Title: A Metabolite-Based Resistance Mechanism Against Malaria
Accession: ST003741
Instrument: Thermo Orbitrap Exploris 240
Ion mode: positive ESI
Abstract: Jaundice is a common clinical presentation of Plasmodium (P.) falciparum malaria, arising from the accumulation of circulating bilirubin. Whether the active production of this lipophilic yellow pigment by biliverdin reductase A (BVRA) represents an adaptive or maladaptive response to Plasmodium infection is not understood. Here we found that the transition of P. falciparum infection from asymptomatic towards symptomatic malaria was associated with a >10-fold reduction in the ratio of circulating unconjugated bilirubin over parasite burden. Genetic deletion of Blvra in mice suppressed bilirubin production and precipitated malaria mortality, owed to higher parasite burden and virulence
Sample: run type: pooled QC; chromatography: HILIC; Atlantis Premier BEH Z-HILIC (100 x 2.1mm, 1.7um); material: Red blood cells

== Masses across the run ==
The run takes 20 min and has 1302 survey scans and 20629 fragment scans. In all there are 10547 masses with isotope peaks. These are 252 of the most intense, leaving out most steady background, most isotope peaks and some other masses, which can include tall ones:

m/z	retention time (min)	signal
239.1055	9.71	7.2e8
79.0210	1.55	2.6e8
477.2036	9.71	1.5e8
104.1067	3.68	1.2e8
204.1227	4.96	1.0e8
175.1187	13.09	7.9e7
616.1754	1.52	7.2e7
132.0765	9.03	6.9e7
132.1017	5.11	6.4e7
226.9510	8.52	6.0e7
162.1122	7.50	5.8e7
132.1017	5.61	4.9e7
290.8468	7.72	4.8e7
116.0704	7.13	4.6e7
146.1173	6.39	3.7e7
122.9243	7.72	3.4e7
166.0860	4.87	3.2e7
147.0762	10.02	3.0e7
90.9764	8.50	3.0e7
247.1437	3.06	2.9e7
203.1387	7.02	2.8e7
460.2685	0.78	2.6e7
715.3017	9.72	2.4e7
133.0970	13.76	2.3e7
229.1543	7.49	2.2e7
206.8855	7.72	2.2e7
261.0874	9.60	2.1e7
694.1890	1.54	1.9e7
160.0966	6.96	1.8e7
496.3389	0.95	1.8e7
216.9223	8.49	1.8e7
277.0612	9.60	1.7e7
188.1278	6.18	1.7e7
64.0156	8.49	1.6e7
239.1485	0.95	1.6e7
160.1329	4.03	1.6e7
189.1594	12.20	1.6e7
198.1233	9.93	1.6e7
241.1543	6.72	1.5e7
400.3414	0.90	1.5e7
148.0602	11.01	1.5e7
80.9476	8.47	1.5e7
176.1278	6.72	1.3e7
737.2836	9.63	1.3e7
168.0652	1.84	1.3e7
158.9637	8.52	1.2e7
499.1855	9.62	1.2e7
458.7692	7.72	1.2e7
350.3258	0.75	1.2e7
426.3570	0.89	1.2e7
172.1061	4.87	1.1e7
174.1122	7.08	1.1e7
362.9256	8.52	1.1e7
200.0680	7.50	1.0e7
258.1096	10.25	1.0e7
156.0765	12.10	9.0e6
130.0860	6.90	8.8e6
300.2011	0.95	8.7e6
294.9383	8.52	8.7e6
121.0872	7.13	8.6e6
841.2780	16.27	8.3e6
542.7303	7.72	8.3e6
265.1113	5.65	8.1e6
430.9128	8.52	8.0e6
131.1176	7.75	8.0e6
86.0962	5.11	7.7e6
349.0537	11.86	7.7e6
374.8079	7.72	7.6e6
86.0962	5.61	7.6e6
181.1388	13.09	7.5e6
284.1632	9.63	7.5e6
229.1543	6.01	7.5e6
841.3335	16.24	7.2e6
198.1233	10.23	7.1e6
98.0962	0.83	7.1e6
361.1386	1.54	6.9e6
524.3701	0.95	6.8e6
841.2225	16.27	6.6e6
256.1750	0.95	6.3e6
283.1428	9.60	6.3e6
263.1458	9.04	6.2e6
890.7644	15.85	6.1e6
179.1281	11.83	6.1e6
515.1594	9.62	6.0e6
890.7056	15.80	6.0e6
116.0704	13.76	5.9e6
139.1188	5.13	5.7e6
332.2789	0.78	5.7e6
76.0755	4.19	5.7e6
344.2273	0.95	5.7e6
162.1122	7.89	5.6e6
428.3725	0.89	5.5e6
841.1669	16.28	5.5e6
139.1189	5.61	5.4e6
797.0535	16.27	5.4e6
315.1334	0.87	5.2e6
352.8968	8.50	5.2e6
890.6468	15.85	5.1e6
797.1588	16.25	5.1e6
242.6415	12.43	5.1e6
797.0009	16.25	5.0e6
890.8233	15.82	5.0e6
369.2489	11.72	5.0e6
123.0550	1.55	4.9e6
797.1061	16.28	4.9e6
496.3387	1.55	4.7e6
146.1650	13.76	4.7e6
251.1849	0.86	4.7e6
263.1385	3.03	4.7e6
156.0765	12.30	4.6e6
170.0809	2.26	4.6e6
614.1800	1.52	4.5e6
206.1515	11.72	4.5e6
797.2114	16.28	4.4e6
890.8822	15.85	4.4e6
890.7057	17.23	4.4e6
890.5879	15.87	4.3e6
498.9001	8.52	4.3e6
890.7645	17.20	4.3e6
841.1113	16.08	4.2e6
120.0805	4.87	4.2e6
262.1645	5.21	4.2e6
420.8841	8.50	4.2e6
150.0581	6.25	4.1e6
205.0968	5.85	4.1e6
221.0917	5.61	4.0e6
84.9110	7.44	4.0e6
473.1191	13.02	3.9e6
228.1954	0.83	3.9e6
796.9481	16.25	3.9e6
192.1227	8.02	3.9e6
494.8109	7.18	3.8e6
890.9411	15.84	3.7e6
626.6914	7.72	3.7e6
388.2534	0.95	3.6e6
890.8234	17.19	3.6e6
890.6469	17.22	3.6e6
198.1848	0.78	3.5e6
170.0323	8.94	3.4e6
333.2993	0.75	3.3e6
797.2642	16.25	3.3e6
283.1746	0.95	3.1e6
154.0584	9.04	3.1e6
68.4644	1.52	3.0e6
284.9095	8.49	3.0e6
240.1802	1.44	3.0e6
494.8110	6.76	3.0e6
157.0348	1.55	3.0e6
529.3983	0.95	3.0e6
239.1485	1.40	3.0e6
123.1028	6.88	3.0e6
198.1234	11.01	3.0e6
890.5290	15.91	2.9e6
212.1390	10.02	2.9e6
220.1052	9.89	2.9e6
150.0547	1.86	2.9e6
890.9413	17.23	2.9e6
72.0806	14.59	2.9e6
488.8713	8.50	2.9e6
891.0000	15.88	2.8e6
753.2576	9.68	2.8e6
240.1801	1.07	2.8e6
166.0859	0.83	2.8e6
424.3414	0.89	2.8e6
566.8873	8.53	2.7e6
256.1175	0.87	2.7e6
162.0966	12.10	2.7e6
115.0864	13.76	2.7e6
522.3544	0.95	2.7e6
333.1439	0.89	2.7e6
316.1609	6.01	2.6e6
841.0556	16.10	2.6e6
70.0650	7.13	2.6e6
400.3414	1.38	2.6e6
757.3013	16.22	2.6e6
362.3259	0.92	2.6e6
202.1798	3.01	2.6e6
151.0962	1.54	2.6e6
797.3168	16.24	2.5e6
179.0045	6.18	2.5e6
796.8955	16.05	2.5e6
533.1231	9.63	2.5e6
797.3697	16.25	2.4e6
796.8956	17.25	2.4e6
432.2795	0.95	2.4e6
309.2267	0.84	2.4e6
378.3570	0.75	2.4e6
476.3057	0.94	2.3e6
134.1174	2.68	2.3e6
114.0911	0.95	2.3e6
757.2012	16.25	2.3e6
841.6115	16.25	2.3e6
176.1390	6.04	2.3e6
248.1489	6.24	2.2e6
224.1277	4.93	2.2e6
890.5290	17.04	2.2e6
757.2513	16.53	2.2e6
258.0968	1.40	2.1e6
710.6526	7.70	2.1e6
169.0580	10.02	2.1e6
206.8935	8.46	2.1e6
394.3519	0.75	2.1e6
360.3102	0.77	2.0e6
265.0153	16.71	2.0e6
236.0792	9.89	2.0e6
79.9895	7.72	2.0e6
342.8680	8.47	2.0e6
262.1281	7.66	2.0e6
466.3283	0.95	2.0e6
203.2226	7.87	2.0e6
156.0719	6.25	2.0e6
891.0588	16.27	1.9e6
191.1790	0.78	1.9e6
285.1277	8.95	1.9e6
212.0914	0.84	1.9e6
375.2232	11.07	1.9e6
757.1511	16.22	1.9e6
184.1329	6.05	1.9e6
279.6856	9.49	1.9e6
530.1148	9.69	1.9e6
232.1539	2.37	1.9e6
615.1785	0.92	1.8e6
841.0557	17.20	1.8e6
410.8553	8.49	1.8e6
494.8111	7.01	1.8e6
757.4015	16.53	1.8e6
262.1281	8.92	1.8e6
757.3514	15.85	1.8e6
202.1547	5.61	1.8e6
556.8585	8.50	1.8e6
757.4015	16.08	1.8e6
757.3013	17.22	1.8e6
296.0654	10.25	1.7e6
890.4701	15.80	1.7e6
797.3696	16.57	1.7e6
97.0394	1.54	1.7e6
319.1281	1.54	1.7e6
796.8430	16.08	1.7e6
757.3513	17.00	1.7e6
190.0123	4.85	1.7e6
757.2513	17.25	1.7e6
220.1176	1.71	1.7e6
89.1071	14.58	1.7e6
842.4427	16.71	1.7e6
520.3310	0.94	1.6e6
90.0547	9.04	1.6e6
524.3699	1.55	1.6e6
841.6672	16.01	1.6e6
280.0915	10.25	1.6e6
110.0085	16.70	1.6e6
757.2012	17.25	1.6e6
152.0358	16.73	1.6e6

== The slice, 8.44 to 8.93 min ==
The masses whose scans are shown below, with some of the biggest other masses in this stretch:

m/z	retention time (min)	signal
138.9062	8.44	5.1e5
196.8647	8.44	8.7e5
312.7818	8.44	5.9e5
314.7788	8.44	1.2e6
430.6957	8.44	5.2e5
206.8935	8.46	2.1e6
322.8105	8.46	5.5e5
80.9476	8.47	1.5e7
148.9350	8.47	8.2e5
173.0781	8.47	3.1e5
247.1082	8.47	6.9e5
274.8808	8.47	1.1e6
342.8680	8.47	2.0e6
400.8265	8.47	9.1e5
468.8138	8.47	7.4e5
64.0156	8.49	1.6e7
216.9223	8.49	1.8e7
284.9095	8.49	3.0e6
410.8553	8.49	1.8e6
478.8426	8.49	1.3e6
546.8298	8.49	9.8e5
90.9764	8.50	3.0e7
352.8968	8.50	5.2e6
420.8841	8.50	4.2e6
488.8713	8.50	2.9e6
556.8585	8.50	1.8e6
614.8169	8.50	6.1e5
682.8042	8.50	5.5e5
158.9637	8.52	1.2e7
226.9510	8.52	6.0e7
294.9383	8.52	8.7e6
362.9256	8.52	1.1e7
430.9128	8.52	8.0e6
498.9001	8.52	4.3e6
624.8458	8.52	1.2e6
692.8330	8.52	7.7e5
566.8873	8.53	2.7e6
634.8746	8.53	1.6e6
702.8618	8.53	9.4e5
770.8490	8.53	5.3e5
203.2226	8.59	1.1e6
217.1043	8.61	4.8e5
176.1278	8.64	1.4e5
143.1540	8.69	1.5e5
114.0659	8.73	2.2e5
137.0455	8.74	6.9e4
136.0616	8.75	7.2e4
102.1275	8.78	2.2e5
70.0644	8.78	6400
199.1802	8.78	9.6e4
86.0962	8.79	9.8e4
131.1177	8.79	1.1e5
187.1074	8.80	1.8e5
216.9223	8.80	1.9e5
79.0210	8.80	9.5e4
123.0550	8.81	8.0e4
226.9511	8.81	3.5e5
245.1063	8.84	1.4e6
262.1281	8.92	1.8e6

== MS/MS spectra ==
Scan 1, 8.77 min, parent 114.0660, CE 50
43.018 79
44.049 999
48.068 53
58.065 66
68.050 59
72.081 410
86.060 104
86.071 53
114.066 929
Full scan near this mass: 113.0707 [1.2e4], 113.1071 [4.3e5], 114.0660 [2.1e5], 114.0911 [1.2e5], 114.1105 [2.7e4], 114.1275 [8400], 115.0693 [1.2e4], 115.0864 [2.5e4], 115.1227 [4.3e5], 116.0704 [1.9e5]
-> Likely Creatinine, CN1CC(=O)NC1=N (C4H7N3O, [M+H]+).
Possible structures for C4H7N3O [M+H]+ (probability):
87% Creatinine, CN1CC(=O)NC1=N
13% something else
Peaks:
m/z 43.018 C2H3O+ (loss of C2H5N3)
m/z 44.049 C2H6N+ (loss of C2H2N2O)
m/z 58.065 C3H8N+ (loss of CN2O)
m/z 86.071 C3H8N3+ (loss of CO)
m/z 114.066 C4H8N3O+ precursor

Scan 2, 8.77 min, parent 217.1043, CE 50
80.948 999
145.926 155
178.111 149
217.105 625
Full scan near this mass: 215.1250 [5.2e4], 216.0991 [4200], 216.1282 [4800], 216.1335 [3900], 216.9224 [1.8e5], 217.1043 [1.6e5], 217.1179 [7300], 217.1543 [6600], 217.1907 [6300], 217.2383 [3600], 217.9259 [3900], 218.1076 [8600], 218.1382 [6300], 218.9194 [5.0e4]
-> Reads as inorganic or metal-containing ion. This scan alone may not settle the call. The spectrum may be mixed.

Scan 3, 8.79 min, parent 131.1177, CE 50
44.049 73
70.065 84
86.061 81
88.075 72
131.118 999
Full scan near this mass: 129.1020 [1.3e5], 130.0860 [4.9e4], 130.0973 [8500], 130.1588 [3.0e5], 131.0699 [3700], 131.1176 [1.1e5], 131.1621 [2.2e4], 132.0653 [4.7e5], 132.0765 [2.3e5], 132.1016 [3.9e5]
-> C6H15N2O+; most likely C6H14N2O as [M+H]+. No structure assigned.
Peaks:
m/z 44.049 C2H6N+ (loss of C4H9NO)
m/z 70.065 C4H8N+ (loss of C2H7NO)
m/z 86.061 C4H8NO+ (loss of C2H7N)
m/z 88.075 C4H10NO+ (loss of C2H5N)
m/z 131.118 C6H15N2O+ precursor

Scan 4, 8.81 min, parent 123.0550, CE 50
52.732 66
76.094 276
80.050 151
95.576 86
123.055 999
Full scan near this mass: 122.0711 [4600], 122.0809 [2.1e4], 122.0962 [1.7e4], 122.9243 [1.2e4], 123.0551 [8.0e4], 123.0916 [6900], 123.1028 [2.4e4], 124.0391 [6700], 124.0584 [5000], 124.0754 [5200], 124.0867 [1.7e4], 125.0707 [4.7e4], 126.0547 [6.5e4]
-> Composition C6H7N2O+; not identified further. This scan alone may not settle the call.

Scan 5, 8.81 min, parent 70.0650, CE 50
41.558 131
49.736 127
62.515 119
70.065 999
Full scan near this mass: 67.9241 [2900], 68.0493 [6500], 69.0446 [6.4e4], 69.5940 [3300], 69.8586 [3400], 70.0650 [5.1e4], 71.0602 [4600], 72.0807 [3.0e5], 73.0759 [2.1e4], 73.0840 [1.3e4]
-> Composition C4H8N+; not identified further. Possibly formed in the source.

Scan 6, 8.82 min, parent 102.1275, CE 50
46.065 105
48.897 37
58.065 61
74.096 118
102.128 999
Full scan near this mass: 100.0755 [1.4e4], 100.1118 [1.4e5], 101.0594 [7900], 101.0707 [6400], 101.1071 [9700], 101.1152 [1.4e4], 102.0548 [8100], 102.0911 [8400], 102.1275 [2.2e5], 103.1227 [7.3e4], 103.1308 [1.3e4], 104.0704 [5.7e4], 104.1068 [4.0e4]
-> Likely Triethylamine, CCN(CC)CC (C6H15N, [M+H]+).
Possible structures for C6H15N [M+H]+ (probability):
71% Triethylamine, CCN(CC)CC
29% something else
Peaks:
m/z 46.065 C2H8N+ (loss of C4H8)
m/z 58.065 C3H8N+ (loss of C3H8)
m/z 74.096 C4H12N+ (loss of C2H4)
m/z 102.128 C6H16N+ precursor

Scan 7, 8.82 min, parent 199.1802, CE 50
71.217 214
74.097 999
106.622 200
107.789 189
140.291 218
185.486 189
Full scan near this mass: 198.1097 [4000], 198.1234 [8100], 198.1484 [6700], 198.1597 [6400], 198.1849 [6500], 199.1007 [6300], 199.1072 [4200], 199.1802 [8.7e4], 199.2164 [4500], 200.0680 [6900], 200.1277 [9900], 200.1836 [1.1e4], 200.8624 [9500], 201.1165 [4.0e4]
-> Composition C11H23N2O+; not identified further. This scan alone may not settle the call. Some main peaks are unassigned, so the spectrum may be mixed.

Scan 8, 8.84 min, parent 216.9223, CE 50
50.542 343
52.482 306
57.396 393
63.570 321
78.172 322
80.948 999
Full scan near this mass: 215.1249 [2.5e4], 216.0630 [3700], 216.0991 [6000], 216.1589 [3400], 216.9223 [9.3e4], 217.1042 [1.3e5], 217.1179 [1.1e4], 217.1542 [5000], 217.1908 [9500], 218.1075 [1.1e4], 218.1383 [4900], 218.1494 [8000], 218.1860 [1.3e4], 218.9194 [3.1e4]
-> Reads as salt cluster ion (C2H2O4ClNa4+). This scan alone may not settle the call. The spectrum may be mixed.

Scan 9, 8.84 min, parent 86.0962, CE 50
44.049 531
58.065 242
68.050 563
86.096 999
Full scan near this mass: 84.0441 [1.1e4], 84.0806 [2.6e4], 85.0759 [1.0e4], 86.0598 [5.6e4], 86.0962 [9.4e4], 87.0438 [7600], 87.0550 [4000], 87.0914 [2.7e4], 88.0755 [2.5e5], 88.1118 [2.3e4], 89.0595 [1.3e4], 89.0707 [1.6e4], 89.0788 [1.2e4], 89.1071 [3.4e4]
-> C5H12N+; most likely C5H11N as [M+H]+. No structure assigned.
Possible structures for C5H11N [M+H]+ (probability):
8% 1-propan-2-ylaziridine, CC(C)N1CC1
5% 2-ethyl-3-methylaziridine, CCC1NC1C
4% N-ethylcyclopropanamine, CCNC1CC1
83% something else
Peaks:
m/z 44.049 C2H6N+ (loss of C3H6)
m/z 58.065 C3H8N+ (loss of C2H4)
m/z 86.096 C5H12N+ precursor

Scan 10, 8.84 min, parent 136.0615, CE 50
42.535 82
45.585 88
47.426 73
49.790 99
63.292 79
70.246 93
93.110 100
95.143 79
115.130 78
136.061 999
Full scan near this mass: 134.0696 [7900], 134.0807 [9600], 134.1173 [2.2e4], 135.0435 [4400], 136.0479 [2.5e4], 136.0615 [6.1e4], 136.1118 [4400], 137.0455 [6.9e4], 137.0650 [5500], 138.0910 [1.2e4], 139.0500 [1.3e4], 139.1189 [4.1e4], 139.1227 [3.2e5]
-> Composition C5H6N5+; not identified further. This scan alone may not settle the call.

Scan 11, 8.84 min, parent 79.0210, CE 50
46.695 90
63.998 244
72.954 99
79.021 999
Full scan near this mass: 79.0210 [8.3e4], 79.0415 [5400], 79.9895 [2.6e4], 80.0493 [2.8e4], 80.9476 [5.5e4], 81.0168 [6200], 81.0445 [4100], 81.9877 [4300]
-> Composition C2H7OS+; not identified further. This scan alone may not settle the call.
Possible structures for C2H6OS [M+H]+ (probability):
18% Dimethyl sulfoxide, C[S+](C)[O-]
3% 2-Mercaptoethanol, OCCS
79% something else

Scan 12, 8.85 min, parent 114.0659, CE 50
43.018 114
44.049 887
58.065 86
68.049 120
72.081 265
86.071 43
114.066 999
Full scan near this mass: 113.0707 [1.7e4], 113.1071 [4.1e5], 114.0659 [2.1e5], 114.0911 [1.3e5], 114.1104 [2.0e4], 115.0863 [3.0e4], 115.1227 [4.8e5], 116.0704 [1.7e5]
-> Likely Creatinine, CN1CC(=O)NC1=N (C4H7N3O, [M+H]+).
Possible structures for C4H7N3O [M+H]+ (probability):
87% Creatinine, CN1CC(=O)NC1=N
13% something else
Peaks:
m/z 43.018 C2H3O+ (loss of C2H5N3)
m/z 44.049 C2H6N+ (loss of C2H2N2O)
m/z 58.065 C3H8N+ (loss of CN2O)
m/z 86.071 C3H8N3+ (loss of CO)
m/z 114.066 C4H8N3O+ precursor

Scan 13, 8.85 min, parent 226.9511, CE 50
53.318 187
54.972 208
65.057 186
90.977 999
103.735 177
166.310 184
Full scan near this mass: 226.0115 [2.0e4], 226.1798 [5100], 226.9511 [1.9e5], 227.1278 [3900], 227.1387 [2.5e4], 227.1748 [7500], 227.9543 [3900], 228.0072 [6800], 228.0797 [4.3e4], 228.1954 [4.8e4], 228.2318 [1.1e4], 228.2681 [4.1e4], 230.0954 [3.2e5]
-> Reads as salt cluster ion. This scan alone may not settle the call.

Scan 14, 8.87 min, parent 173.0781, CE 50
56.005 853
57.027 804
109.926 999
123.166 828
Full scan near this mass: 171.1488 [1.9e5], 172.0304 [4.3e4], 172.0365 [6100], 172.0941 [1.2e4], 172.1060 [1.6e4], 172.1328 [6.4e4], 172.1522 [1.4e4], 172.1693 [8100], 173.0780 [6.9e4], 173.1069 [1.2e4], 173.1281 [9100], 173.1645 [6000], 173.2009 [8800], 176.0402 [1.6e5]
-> Composition C6H14NaO4+; not identified further. Another ion of the same compound would help confirm this. Some main peaks are unassigned, so the spectrum may be mixed.

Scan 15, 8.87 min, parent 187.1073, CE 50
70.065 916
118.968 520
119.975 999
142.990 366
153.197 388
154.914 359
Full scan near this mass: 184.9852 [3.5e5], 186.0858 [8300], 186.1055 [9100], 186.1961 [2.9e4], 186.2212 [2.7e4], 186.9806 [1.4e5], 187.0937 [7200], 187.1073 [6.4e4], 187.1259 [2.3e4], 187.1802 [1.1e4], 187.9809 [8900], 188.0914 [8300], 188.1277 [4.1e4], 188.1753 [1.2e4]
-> Composition C8H15N2O3+; not identified further. This scan alone may not settle the call. Some main peaks are unassigned, so the spectrum may be mixed. The spectrum may be mixed.

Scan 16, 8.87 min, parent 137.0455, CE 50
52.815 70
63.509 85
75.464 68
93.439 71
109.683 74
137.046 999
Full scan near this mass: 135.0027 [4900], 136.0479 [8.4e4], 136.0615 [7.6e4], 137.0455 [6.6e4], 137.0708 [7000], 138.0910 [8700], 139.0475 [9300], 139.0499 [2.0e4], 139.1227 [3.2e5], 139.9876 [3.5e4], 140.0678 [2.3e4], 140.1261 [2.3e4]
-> Ion formula probably C5H5N4O+. This scan alone may not settle the call.

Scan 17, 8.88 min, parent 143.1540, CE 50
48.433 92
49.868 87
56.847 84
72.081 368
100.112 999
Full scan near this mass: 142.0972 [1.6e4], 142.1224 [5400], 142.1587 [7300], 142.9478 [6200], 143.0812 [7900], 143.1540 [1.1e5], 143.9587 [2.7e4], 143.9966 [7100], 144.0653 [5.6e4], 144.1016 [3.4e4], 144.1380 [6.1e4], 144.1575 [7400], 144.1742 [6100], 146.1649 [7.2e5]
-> Composition C8H19N2+; not identified further.
Peaks:
m/z 72.081 C4H10N+ (loss of C4H9N)
m/z 100.112 C6H14N+ (loss of C2H5N)

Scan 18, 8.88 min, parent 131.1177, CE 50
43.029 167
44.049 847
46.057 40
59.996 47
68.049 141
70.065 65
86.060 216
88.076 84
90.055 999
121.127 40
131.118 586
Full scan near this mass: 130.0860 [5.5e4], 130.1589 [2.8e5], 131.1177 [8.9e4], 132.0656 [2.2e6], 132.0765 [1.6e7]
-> Composition C6H15N2O+; not identified further.
Peaks:
m/z 44.049 C2H6N+ (loss of C4H9NO)
m/z 68.049 C4H6N+
m/z 70.065 C4H8N+ (loss of C2H7NO)
m/z 86.060 C4H8NO+ (loss of C2H7N)
m/z 88.076 C4H10NO+ (loss of C2H5N)
m/z 131.118 C6H15N2O+ precursor

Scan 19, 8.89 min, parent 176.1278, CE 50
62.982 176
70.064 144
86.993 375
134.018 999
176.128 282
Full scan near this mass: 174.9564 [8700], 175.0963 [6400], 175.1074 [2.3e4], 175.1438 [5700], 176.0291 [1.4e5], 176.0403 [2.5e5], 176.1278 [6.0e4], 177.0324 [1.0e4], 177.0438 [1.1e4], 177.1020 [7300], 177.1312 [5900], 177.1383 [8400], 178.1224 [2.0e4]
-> Composition C8H18NO3+; not identified further. This scan alone may not settle the call. Some main peaks are unassigned, so the spectrum may be mixed. The spectrum may be mixed.

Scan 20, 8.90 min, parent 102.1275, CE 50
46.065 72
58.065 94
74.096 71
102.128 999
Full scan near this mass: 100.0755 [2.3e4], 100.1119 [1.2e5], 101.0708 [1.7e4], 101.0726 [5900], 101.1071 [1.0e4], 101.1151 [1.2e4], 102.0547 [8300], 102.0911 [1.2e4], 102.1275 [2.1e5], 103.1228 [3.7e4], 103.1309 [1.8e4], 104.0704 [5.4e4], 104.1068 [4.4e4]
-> Likely Triethylamine, CCN(CC)CC (C6H15N, [M+H]+). Likely class: Organonitrogen compounds.
Possible structures for C6H15N [M+H]+ (probability):
71% Triethylamine, CCN(CC)CC
29% something else
Peaks:
m/z 46.065 C2H8N+ (loss of C4H8)
m/z 58.065 C3H8N+ (loss of C3H8)
m/z 74.096 C4H12N+ (loss of C2H4)
m/z 102.128 C6H16N+ precursor

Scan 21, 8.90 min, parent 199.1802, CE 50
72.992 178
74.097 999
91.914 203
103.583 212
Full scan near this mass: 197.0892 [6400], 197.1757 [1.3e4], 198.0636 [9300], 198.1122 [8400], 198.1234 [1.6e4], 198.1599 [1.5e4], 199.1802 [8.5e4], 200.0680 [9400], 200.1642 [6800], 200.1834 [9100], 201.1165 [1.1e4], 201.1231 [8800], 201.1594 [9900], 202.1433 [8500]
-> C11H23N2O+; most likely C11H22N2O as [M+H]+. No structure assigned.
Possible structures for C11H22N2O [M+H]+ (probability):
14% 1-butyl-3-cyclohexylurea, CCCCNC(=O)NC1CCCCC1
86% something else
Peaks:
m/z 74.097 C4H12N+

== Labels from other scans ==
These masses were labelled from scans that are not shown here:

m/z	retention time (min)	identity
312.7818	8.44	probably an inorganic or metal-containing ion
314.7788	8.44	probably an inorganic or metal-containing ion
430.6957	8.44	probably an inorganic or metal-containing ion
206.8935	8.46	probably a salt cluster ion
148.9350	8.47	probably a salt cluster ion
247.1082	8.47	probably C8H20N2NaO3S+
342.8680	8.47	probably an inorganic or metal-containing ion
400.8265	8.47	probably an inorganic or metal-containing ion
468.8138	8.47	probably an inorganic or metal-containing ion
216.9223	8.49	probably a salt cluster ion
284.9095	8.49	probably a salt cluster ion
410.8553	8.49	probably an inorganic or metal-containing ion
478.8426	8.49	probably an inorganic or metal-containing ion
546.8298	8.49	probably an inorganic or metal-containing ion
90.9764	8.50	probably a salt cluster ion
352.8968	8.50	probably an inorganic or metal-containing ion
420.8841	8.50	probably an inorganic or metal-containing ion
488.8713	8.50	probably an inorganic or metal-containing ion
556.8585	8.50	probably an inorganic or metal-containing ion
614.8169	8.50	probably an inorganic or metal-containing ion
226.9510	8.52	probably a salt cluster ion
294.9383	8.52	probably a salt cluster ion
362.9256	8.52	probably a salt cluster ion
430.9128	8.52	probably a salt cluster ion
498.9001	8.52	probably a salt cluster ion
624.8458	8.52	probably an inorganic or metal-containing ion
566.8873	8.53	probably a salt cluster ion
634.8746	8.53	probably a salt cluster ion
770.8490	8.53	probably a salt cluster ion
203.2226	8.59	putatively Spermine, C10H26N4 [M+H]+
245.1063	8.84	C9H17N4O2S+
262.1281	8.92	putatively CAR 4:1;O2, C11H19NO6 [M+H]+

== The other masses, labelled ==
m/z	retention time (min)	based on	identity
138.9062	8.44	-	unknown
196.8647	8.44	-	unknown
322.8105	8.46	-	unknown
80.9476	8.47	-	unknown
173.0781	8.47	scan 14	probably C6H14NaO4+ (the spectrum may be mixed)
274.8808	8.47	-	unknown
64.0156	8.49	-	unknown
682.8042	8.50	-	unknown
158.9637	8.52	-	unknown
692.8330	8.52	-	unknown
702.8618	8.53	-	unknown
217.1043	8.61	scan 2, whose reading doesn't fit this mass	unknown
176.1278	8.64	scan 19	probably C8H18NO3+ (the spectrum may be mixed)
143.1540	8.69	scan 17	C8H19N2+
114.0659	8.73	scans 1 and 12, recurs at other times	likely Creatinine, C4H7N3O [M+H]+ (perhaps background, or a peak's tail)
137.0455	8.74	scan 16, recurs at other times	tentatively C5H5N4O+ (perhaps background, or a peak's tail)
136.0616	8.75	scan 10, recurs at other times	probably C5H6N5+ (perhaps background, or a peak's tail)
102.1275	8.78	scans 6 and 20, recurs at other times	likely Triethylamine, C6H15N [M+H]+, usually a lab contaminant (perhaps background, or a peak's tail)
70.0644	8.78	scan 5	probably C4H8N+
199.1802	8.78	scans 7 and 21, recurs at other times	probably C11H22N2O [M+H]+ (perhaps background, or a peak's tail)
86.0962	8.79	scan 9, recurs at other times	probably C5H11N [M+H]+ (perhaps background, or a peak's tail)
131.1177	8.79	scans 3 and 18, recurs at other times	probably C6H14N2O [M+H]+ (perhaps background, or a peak's tail)
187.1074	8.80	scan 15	probably C8H15N2O3+ (the spectrum may be mixed)
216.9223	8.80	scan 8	probably a salt cluster ion
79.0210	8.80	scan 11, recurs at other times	probably C2H7OS+ (perhaps background, or a peak's tail)
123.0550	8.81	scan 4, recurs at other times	probably C6H7N2O+ (perhaps background, or a peak's tail)
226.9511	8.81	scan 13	probably a salt cluster ion